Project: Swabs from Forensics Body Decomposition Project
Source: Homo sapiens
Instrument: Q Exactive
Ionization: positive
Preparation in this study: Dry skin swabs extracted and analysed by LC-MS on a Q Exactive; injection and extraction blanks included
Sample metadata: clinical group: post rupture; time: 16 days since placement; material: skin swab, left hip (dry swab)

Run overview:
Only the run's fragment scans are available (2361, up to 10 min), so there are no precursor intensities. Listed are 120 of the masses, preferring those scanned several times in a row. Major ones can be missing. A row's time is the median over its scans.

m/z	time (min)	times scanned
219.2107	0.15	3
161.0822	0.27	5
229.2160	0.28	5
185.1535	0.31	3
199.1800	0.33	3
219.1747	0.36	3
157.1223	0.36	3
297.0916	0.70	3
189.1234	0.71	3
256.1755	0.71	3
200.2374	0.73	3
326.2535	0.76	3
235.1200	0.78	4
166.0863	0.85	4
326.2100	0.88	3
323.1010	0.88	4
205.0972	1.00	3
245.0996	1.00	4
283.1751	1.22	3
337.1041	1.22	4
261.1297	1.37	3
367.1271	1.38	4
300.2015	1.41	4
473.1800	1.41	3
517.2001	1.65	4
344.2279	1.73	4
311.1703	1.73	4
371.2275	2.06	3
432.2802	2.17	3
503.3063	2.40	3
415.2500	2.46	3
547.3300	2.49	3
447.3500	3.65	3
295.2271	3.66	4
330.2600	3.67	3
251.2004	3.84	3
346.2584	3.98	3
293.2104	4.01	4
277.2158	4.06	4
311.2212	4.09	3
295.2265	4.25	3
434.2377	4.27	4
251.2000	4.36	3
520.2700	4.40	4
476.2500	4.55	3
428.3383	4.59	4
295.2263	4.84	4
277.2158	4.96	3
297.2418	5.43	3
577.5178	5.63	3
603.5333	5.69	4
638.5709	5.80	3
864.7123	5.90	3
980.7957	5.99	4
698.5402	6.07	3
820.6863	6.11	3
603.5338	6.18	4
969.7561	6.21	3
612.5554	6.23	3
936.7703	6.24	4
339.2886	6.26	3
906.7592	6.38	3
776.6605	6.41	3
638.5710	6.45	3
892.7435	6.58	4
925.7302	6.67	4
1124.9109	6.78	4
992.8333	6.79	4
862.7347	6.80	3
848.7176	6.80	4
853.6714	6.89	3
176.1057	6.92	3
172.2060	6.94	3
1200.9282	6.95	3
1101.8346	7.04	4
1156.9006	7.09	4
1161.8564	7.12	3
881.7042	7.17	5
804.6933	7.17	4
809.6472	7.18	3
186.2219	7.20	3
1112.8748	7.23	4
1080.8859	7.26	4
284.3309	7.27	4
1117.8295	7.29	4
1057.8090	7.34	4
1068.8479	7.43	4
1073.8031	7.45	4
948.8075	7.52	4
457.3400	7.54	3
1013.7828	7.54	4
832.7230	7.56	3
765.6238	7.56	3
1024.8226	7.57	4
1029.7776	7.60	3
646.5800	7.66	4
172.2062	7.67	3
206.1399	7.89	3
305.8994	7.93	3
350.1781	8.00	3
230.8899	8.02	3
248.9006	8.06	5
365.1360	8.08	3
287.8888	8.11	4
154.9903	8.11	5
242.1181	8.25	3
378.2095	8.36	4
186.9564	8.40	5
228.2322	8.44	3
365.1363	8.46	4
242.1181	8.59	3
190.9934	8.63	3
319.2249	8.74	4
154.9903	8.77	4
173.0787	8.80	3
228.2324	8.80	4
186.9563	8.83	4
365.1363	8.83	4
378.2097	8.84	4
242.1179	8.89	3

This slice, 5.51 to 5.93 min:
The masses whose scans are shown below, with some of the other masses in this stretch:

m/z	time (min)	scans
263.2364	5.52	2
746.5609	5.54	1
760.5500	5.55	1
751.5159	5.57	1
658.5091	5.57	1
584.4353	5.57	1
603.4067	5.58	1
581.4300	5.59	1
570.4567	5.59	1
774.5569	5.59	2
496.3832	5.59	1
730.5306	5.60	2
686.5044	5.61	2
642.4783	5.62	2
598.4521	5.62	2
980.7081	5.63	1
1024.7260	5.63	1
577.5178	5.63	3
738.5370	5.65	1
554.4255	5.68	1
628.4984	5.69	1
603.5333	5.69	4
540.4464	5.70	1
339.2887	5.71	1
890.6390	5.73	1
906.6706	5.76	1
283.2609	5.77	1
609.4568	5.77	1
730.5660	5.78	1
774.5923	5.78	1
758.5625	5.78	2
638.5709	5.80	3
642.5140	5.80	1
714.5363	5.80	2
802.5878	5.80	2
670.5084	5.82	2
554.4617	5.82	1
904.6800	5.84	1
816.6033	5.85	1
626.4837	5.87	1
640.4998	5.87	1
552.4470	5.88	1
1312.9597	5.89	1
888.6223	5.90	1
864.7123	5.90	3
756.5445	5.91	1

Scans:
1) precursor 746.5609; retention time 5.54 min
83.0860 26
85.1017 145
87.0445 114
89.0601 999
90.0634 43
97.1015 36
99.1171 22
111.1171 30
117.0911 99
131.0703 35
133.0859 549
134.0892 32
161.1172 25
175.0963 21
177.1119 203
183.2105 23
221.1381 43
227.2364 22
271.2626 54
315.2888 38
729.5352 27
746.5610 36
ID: [M+NH4]+ of C37H76O13; a weak lead is CCCCCCCCCCCCCOCCOCCOCCOCCOCCOCCOCCOCCOCCOCCOCCOCCO or something close to it.
Ranked candidates for C37H76O13 [M+NH4]+: 0.37 CCCCCCCCCCCCCOCCOCCOCCOCCOCCOCCOCCOCCOCCOCCOCCOCCO; 0.04 CC(C)CCCCCCCCCCOCCOCCOCCOCCOCCOCCOCCOCCOCCOCCOCCOCCO; 0.59 other
Peaks: 85.1017: C6H13+; 87.0445: C4H7O2+; 89.0601: C4H9O2+; 117.0911: C6H13O2+; 177.1119: C8H17O4+; 221.1381: C10H21O5+; 271.2626: C17H35O2+; 746.5610: precursor

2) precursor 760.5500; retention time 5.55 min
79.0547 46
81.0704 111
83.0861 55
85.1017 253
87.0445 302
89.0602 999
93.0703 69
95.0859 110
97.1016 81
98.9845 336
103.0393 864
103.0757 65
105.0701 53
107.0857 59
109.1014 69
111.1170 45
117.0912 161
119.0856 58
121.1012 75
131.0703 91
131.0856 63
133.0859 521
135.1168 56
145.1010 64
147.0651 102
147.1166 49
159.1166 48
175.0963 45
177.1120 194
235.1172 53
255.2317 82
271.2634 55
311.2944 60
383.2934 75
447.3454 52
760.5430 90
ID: Ion formula probably C41H79NO9P+.
Peaks: 79.0547: C6H7+; 81.0704: C6H9+; 83.0861: C6H11+; 85.1017: C6H13+; 87.0445: C4H7O2+; 93.0703: C7H9+; 95.0859: C7H11+; 97.1016: C7H13+; 98.9845: H4O4P+; 103.0393: C4H7O3+; 103.0757: C5H11O2+; 105.0701: C8H9+; 107.0857: C8H11+; 109.1014: C8H13+; 111.1170: C8H15+; 117.0912: C6H13O2+; 119.0856: C9H11+; 121.1012: C9H13+; 131.0703: C6H11O3+; 131.0856: C10H11+; 135.1168: C10H15+; 145.1010: C11H13+; 147.0651: C6H11O4+; 147.1166: C11H15+; 159.1166: C12H15+; 175.0963: C8H15O4+; 235.1172: C10H19O6+; 255.2317: C16H31O2+; 271.2634: C17H35O2+; 311.2944: C20H39O2+; 447.3454: C28H47O4+; 760.5430: precursor

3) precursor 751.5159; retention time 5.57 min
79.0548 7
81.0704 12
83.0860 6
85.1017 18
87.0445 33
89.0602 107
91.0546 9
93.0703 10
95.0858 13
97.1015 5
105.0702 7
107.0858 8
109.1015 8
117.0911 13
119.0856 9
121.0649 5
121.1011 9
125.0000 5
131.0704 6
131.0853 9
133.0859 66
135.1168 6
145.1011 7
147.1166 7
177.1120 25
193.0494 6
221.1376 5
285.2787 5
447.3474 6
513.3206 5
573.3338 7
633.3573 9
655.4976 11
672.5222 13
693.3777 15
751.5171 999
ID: Appears at about the same time as scan 1, and the two masses fit one molecule, C37H76O13, as [M+NH4]+ there and [M+Na]+ here. So this ion is probably C37H76NaO13+.
Peaks: 79.0548: C6H7+; 81.0704: C6H9+; 83.0860: C6H11+; 85.1017: C6H13+; 87.0445: C4H7O2+; 89.0602: C4H9O2+; 91.0546: C7H7+; 93.0703: C7H9+; 95.0858: C7H11+; 97.1015: C7H13+; 105.0702: C8H9+; 107.0858: C8H11+; 109.1015: C8H13+; 117.0911: C6H13O2+; 119.0856: C9H11+; 121.0649: C8H9O+; 121.1011: C9H13+; 131.0704: C6H11O3+; 131.0853: C10H11+; 135.1168: C10H15+; 145.1011: C11H13+; 147.1166: C11H15+; 177.1120: C8H17O4+; 193.0494: C10H9O4+; 221.1376: C10H21O5+; 285.2787: C18H37O2+; 655.4976: C34H71O11+ (loss of C3H5NaO2); 751.5171: precursor

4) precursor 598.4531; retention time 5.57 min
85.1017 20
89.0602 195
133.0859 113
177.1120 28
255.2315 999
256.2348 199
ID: [M+NH4]+ of C30H60O10; a weak lead is CCCCCCCCCCCCCC(=O)OCCOCCOCCOCCOCCOCCOCCOCCO or something close to it.
Peaks: 89.0602: C4H9O2+; 255.2315: C16H31O2+

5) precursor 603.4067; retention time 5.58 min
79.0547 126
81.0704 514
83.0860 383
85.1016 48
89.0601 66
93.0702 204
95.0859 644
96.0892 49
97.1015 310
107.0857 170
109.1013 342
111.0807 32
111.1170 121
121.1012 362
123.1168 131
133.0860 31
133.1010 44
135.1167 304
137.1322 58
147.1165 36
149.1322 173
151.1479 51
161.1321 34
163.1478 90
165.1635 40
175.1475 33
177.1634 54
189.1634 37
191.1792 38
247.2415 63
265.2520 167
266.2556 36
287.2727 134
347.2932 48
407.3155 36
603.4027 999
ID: Elutes with scan 4, and the two masses fit one molecule, C30H60O10, as [M+NH4]+ there and [M+Na]+ here. Without that clue: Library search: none. Candidate ion formulas, none certain: C32H59O10+, score 0.22; C39H55O5+, score 0.11. Low-mass fragments fit 165.1635 C12H21+, 163.1478 C12H19+, 161.1321 C12H17+, 151.1479 C11H19+, 149.1322 C11H17+, 147.1165 C11H15+, 137.1322 C10H17+, 135.1167 C10H15+, 123.1168 C9H15+, 121.1012 C9H13+, 111.1170 C8H15+, 109.1013 C8H13+, 107.0857 C8H11+, 97.1015 C7H13+, 95.0859 C7H11+, 93.0702 C7H9+, 89.0601 C4H9O2+, 85.1016 C6H13+, 83.0860 C6H11+, 81.0704 C6H9+, 79.0547 C6H7+.

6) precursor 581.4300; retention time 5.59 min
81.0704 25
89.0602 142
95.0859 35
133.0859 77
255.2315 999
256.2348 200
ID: [M+H]+ of C30H60O10; a weak lead is CCCCCCCCCCCCCC(=O)OCCOCCOCCOCCOCCOCCOCCOCCO or something close to it. Likely class: Fatty Acyls.
Peaks: 89.0602: C4H9O2+; 255.2315: C16H31O2+

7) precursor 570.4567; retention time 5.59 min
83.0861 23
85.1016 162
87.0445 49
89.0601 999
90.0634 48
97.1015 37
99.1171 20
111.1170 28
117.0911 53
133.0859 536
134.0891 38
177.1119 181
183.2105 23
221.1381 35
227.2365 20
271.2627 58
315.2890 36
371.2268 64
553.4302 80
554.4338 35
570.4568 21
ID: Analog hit: Polidocanol | CCCCCCCCCCCCOCCOCCOCCOCCOCCOCCOCCOCCOCCO | [M+NH4]+ | delta -30.0106 | -CH2O. Ion C29H64NO9+, neutral C29H60O9. Treat the relationship as a lead only.
Peaks: 83.0861: C6H11+; 85.1016: C6H13+; 87.0445: C4H7O2+; 89.0601: C4H9O2+; 97.1015: C7H13+; 99.1171: C7H15+; 111.1170: C8H15+; 117.0911: C6H13O2+; 177.1119: C8H17O4+; 183.2105: C13H27+; 221.1381: C10H21O5+; 227.2365: C15H31O+; 271.2627: C17H35O2+; 371.2268: C16H35O9+; 553.4302: C29H61O9+ (loss of NH3); 570.4568: precursor

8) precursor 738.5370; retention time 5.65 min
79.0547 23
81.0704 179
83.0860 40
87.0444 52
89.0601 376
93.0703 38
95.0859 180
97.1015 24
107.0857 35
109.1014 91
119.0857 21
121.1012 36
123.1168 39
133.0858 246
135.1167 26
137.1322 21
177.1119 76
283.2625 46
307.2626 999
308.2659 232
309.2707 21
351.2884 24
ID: [M+NH4]+ of C38H72O12; a weak lead is CCCCCC=CCC=CCCCCCCCC(=O)OCCOCCOCCOCCOCCOCCOCCOCCOCCOCCO or something close to it.
Peaks: 81.0704: C6H9+; 83.0860: C6H11+; 87.0444: C4H7O2+; 89.0601: C4H9O2+; 95.0859: C7H11+; 109.1014: C8H13+; 177.1119: C8H17O4+; 283.2625: C18H35O2+; 307.2626: C20H35O2+

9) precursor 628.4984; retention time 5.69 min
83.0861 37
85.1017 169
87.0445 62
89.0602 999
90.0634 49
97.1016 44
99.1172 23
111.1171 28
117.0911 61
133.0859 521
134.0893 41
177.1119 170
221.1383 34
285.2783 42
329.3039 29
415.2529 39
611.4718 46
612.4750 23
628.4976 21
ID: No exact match. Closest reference: Polidocanol, CCCCCCCCCCCCOCCOCCOCCOCCOCCOCCOCCOCCOCCO ([M+NH4]+ 600.4681), shifted by +28.0313 (+C2H4). That gives C32H66O10 ([M+NH4]+). Likely change: C2H4 more (chain two carbons longer, or two methyls). Treat the relationship as a lead only.
Peaks: 83.0861: C6H11+; 85.1017: C6H13+; 87.0445: C4H7O2+; 89.0602: C4H9O2+; 97.1016: C7H13+; 99.1172: C7H15+; 111.1171: C8H15+; 117.0911: C6H13O2+; 177.1119: C8H17O4+; 221.1383: C10H21O5+; 285.2783: C18H37O2+; 329.3039: C20H41O3+; 415.2529: C18H39O10+; 611.4718: C32H67O10+ (loss of NH3); 628.4976: precursor

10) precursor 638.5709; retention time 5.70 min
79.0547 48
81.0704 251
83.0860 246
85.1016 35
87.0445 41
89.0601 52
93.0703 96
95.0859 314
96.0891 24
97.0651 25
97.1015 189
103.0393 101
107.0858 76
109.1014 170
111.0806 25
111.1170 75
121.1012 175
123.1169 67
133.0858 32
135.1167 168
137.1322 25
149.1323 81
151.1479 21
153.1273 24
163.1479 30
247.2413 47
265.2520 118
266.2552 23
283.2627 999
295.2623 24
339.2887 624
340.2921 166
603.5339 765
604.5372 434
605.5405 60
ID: The fragments point to diacylglycerol: DG 18:1_18:1, C39H72O5, [M+NH4]+. Double-bond positions are not determined.
Peaks: 79.0547: C6H7+; 81.0704: C6H9+; 83.0860: C6H11+; 87.0445: C4H7O2+; 93.0703: C7H9+; 95.0859: C7H11+; 97.1015: C7H13+; 103.0393: C4H7O3+; 107.0858: C8H11+; 109.1014: C8H13+; 111.1170: C8H15+; 121.1012: C9H13+; 123.1169: C9H15+; 135.1167: C10H15+; 149.1323: C11H17+; 247.2413: C18H31+; 265.2520: C18H33O+; 283.2627: C18H35O2+; 339.2887: C21H39O3+; 603.5339: C39H71O4+ (loss of H2O + NH3)

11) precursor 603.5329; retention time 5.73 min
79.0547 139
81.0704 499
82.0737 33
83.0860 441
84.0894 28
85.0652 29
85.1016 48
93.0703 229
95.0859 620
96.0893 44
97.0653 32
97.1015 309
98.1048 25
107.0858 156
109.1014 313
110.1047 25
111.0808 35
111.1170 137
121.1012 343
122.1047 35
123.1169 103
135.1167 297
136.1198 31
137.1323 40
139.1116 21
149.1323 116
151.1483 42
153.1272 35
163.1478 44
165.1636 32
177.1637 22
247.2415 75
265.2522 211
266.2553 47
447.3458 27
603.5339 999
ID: Ion formula C39H71O4+; adduct and structure open. Likely class: Glycerolipids.
Peaks: 79.0547: C6H7+; 81.0704: C6H9+; 83.0860: C6H11+; 85.0652: C5H9O+; 85.1016: C6H13+; 93.0703: C7H9+; 95.0859: C7H11+; 97.0653: C6H9O+; 97.1015: C7H13+; 107.0858: C8H11+; 109.1014: C8H13+; 111.0808: C7H11O+; 111.1170: C8H15+; 121.1012: C9H13+; 123.1169: C9H15+; 135.1167: C10H15+; 137.1323: C10H17+; 149.1323: C11H17+; 151.1483: C11H19+; 153.1272: C10H17O+; 163.1478: C12H19+; 165.1636: C12H21+; 247.2415: C18H31+; 265.2522: C18H33O+; 447.3458: C28H47O4+; 603.5339: precursor

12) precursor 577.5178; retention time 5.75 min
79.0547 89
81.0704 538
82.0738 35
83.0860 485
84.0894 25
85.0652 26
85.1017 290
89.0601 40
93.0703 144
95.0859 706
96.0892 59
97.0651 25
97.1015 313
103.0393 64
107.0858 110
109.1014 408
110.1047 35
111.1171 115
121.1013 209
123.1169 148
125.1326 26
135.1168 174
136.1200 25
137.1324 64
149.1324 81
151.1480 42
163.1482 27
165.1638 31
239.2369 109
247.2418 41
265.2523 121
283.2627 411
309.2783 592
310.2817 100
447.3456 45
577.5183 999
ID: Ion formula C37H69O4+; adduct and structure open.
Peaks: 79.0547: C6H7+; 81.0704: C6H9+; 83.0860: C6H11+; 85.1017: C6H13+; 93.0703: C7H9+; 95.0859: C7H11+; 97.1015: C7H13+; 103.0393: C4H7O3+; 107.0858: C8H11+; 109.1014: C8H13+; 111.1171: C8H15+; 121.1013: C9H13+; 123.1169: C9H15+; 135.1168: C10H15+; 137.1324: C10H17+; 149.1324: C11H17+; 151.1480: C11H19+; 165.1638: C12H21+; 239.2369: C16H31O+; 247.2418: C18H31+; 265.2523: C18H33O+; 283.2627: C18H35O2+; 309.2783: C20H37O2+; 577.5183: precursor

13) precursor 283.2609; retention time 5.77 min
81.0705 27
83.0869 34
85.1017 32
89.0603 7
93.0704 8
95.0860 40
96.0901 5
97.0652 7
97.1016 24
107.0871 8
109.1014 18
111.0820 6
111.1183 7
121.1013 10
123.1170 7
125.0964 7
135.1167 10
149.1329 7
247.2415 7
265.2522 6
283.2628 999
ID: Ion formula C18H35O2+; adduct and structure open. Possibly formed in the source.
Peaks: 81.0705: C6H9+; 85.1017: C6H13+; 93.0704: C7H9+; 95.0860: C7H11+; 97.0652: C6H9O+; 97.1016: C7H13+; 109.1014: C8H13+; 121.1013: C9H13+; 123.1170: C9H15+; 125.0964: C8H13O+; 135.1167: C10H15+; 149.1329: C11H17+; 247.2415: C18H31+ (loss of 2 H2O); 265.2522: C18H33O+ (loss of H2O); 283.2628: precursor

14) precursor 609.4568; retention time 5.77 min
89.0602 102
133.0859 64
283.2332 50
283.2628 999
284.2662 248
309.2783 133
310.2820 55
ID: Likely CCCCCCCCCCCCCCCC(=O)OCCOCCOCCOCCOCCOCCOCCOCCO or a close isomer (C32H64O10, [M+H]+). Likely class: Fatty Acyls.
Peaks: 89.0602: C4H9O2+; 283.2628: C18H35O2+; 309.2783: C20H37O2+

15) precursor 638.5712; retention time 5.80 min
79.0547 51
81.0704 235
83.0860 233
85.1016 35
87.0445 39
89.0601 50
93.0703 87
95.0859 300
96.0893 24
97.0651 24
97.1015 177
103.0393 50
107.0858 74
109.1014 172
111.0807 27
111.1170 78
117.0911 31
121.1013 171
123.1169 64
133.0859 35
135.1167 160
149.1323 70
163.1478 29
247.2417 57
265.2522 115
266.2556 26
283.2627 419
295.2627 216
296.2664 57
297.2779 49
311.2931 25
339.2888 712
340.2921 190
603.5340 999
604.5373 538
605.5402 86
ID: Level 3: DG 18:1_18:1 | C39H72O5 | [M+NH4]+.
Peaks: 79.0547: C6H7+; 81.0704: C6H9+; 83.0860: C6H11+; 93.0703: C7H9+; 95.0859: C7H11+; 97.1015: C7H13+; 103.0393: C4H7O3+; 107.0858: C8H11+; 109.1014: C8H13+; 111.1170: C8H15+; 121.1013: C9H13+; 123.1169: C9H15+; 135.1167: C10H15+; 149.1323: C11H17+; 247.2417: C18H31+; 265.2522: C18H33O+; 283.2627: C18H35O2+; 295.2627: C19H35O2+; 297.2779: C19H37O2+; 339.2888: C21H39O3+; 603.5340: C39H71O4+ (loss of H2O + NH3)

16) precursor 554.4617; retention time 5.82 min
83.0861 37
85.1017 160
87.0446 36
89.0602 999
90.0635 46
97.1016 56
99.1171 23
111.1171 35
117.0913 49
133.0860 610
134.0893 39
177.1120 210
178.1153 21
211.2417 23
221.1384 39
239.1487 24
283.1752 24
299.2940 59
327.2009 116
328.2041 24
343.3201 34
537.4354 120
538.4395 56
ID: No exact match. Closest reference: Polidocanol, CCCCCCCCCCCCOCCOCCOCCOCCOCCOCCOCCOCCOCCO ([M+NH4]+ 600.4681), shifted by -46.0055 (-CH2O2). Likely C29H60O8, observed as [M+NH4]+. The scaffold is a hypothesis.
Peaks: 83.0861: C6H11+; 85.1017: C6H13+; 87.0446: C4H7O2+; 97.1016: C7H13+; 99.1171: C7H15+; 111.1171: C8H15+; 117.0913: C6H13O2+; 211.2417: C15H31+; 239.1487: C10H23O6+; 283.1752: C12H27O7+; 327.2009: C14H31O8+; 537.4354: C29H61O8+ (loss of NH3)

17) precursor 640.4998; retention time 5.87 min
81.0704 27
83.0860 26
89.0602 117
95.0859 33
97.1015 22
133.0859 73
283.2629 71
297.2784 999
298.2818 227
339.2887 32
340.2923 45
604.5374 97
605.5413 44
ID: Ion C33H70NO10+, likely [M+NH4]+ of C33H66O10; structure open.
Ranked candidates for C33H66O10 [M+NH4]+: 0.20 CCCCCCCCCCCCCCCCC(=O)OCCOCCOCCOCCOCCOCCOCCOCCO (in silico); 0.80 other
Peaks: 89.0602: C4H9O2+; 283.2629: C18H35O2+; 297.2784: C19H37O2+

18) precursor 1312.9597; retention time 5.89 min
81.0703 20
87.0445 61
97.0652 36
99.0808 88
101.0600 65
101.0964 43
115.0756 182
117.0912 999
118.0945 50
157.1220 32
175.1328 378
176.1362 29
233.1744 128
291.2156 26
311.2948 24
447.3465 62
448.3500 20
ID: [M+NH4]+ of C66H134O23; best candidate, uncertain: CC(O)COC(C)COC(C)COC(C)COC(C)COC(C)COC(C)COC(C)COC(C)COC(C)COC(C)COC(C)COC(C)COC(C)COC(C)COC(C)COC(C)COC(C)COC(C)COC(C)COC(C)COC(C)CO.
Ranked candidates for C66H134O23 [M+NH4]+: 0.63 CC(O)COC(C)COC(C)COC(C)COC(C)COC(C)COC(C)COC(C)COC(C)COC(C)COC(C)COC(C)COC(C)COC(C)COC(C)COC(C)COC(C)COC(C)COC(C)COC(C)COC(C)COC(C)CO; 0.37 other
Peaks: 87.0445: C4H7O2+; 99.0808: C6H11O+; 101.0600: C5H9O2+; 101.0964: C6H13O+; 115.0756: C6H11O2+; 117.0912: C6H13O2+; 175.1328: C9H19O3+; 233.1744: C12H25O4+; 447.3465: C28H47O4+

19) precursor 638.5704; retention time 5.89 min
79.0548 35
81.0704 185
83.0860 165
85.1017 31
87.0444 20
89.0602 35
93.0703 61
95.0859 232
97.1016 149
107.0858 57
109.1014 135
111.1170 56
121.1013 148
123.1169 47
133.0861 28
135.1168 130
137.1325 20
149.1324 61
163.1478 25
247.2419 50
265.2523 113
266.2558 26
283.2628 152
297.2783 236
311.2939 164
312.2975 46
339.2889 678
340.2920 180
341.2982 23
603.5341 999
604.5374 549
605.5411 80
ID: Lipid: DG 18:1_18:1 (C39H72O5, [M+NH4]+).
Peaks: 81.0704: C6H9+; 83.0860: C6H11+; 93.0703: C7H9+; 95.0859: C7H11+; 97.1016: C7H13+; 107.0858: C8H11+; 109.1014: C8H13+; 111.1170: C8H15+; 121.1013: C9H13+; 123.1169: C9H15+; 135.1168: C10H15+; 149.1324: C11H17+; 247.2419: C18H31+; 265.2523: C18H33O+; 283.2628: C18H35O2+; 297.2783: C19H37O2+; 311.2939: C20H39O2+; 339.2889: C21H39O3+; 603.5341: C39H71O4+ (loss of H2O + NH3)

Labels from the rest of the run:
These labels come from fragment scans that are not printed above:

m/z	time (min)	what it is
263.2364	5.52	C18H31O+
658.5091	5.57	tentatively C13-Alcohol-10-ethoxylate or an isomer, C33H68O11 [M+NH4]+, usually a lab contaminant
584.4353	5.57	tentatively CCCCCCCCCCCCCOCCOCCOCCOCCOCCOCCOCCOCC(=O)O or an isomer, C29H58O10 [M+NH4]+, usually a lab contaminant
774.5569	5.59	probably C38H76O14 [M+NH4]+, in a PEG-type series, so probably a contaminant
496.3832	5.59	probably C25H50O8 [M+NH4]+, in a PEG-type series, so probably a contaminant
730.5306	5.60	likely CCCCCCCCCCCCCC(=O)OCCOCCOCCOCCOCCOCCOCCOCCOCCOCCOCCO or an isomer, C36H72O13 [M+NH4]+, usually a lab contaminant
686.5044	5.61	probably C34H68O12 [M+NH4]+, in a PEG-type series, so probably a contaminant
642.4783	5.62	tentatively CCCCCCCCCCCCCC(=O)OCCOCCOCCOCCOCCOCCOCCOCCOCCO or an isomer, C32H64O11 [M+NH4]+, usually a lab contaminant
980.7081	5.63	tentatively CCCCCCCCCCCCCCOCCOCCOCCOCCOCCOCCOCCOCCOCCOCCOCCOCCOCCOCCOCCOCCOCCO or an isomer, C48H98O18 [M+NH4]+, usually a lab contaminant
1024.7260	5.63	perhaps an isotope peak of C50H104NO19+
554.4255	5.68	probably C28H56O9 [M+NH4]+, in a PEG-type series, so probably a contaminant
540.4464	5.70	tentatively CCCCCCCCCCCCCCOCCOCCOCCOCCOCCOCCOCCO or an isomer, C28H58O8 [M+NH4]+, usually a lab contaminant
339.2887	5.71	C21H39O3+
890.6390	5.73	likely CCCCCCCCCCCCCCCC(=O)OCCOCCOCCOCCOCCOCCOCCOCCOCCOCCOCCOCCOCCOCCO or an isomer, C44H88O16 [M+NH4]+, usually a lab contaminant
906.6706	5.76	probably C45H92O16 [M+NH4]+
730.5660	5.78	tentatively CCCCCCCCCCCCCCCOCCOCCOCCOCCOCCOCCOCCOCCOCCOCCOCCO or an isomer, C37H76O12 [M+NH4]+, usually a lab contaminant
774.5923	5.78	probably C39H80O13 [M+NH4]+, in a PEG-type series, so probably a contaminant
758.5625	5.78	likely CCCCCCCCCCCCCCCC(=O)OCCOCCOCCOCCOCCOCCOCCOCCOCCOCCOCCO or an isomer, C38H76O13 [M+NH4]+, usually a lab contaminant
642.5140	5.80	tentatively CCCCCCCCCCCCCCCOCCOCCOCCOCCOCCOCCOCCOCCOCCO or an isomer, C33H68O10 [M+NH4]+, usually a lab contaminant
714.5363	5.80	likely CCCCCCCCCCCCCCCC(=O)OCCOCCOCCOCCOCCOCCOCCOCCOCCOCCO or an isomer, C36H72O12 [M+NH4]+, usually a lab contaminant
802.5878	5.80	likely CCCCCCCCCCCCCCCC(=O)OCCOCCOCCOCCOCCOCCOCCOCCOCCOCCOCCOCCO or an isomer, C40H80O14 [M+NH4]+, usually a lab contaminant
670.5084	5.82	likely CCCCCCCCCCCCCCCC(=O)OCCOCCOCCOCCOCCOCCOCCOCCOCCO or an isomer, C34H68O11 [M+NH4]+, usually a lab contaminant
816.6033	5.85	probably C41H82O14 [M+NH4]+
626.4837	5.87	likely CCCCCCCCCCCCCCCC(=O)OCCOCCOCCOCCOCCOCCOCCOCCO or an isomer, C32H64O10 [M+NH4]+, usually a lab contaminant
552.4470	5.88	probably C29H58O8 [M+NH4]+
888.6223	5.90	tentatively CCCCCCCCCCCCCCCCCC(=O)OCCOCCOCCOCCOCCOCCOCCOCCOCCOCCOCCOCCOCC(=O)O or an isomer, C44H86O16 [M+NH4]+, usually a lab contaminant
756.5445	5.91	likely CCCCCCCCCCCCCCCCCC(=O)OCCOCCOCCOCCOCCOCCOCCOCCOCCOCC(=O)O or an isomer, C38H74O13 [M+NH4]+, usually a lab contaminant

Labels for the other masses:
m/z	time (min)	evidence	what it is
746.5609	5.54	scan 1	tentatively CCCCCCCCCCCCCOCCOCCOCCOCCOCCOCCOCCOCCOCCOCCOCCOCCO or an isomer, C37H76O13 [M+NH4]+, usually a lab contaminant
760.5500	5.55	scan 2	tentatively C41H79NO9P+
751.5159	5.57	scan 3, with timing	probably [M+Na]+ of the molecule that gives 746.5609 (C37H76O13), usually a lab contaminant
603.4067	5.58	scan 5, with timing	probably [M+Na]+ of the molecule that gives 598.4521 (tentatively CCCCCCCCCCCCCC(=O)OCCOCCOCCOCCOCCOCCOCCOCCO or an isomer), usually a lab contaminant
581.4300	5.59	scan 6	tentatively CCCCCCCCCCCCCC(=O)OCCOCCOCCOCCOCCOCCOCCOCCO or an isomer, C30H60O10 [M+H]+, usually a lab contaminant
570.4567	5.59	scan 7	probably C29H60O9 [M+NH4]+
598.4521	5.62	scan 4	tentatively CCCCCCCCCCCCCC(=O)OCCOCCOCCOCCOCCOCCOCCOCCO or an isomer, C30H60O10 [M+NH4]+, usually a lab contaminant
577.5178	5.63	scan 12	C37H69O4+
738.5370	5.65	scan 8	tentatively CCCCCC=CCC=CCCCCCCCC(=O)OCCOCCOCCOCCOCCOCCOCCOCCOCCOCCO or an isomer, C38H72O12 [M+NH4]+, usually a lab contaminant
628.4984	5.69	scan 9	probably C32H66O10 [M+NH4]+, in a PEG-type series, so probably a contaminant
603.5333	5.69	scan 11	C39H71O4+
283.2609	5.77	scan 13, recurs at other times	C18H35O2+ (perhaps background, or a peak's tail)
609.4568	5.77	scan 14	likely CCCCCCCCCCCCCCCC(=O)OCCOCCOCCOCCOCCOCCOCCOCCO or an isomer, C32H64O10 [M+H]+, usually a lab contaminant
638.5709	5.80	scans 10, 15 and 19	DG 18:1_18:1, C39H72O5 [M+NH4]+
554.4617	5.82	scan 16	probably C29H60O8 [M+NH4]+, in a PEG-type series, so probably a contaminant
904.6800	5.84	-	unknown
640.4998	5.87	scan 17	probably C33H66O10 [M+NH4]+
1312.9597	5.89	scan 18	tentatively CC(O)COC(C)COC(C)COC(C)COC(C)COC(C)COC(C)COC(C)COC(C)COC(C)COC(C)COC(C)COC(C)COC(C)COC(C)COC(C)COC(C)COC(C)COC(C)COC(C)COC(C)COC(C)CO, C66H134O23 [M+NH4]+, usually a lab contaminant
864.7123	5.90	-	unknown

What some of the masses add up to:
- At 5.54 min, 2 masses probably come from one molecule, tentatively CCCCCCCCCCCCCOCCOCCOCCOCCOCCOCCOCCOCCOCCOCCOCCOCCO or an isomer (C37H76O13), usually a lab contaminant: 746.5609 [M+NH4]+ and 751.5159 [M+Na]+.
- At 5.62 min, 2 masses probably come from one molecule, tentatively CCCCCCCCCCCCCC(=O)OCCOCCOCCOCCOCCOCCOCCOCCO or an isomer (C30H60O10), usually a lab contaminant: 598.4521 [M+NH4]+ and 603.4067 [M+Na]+.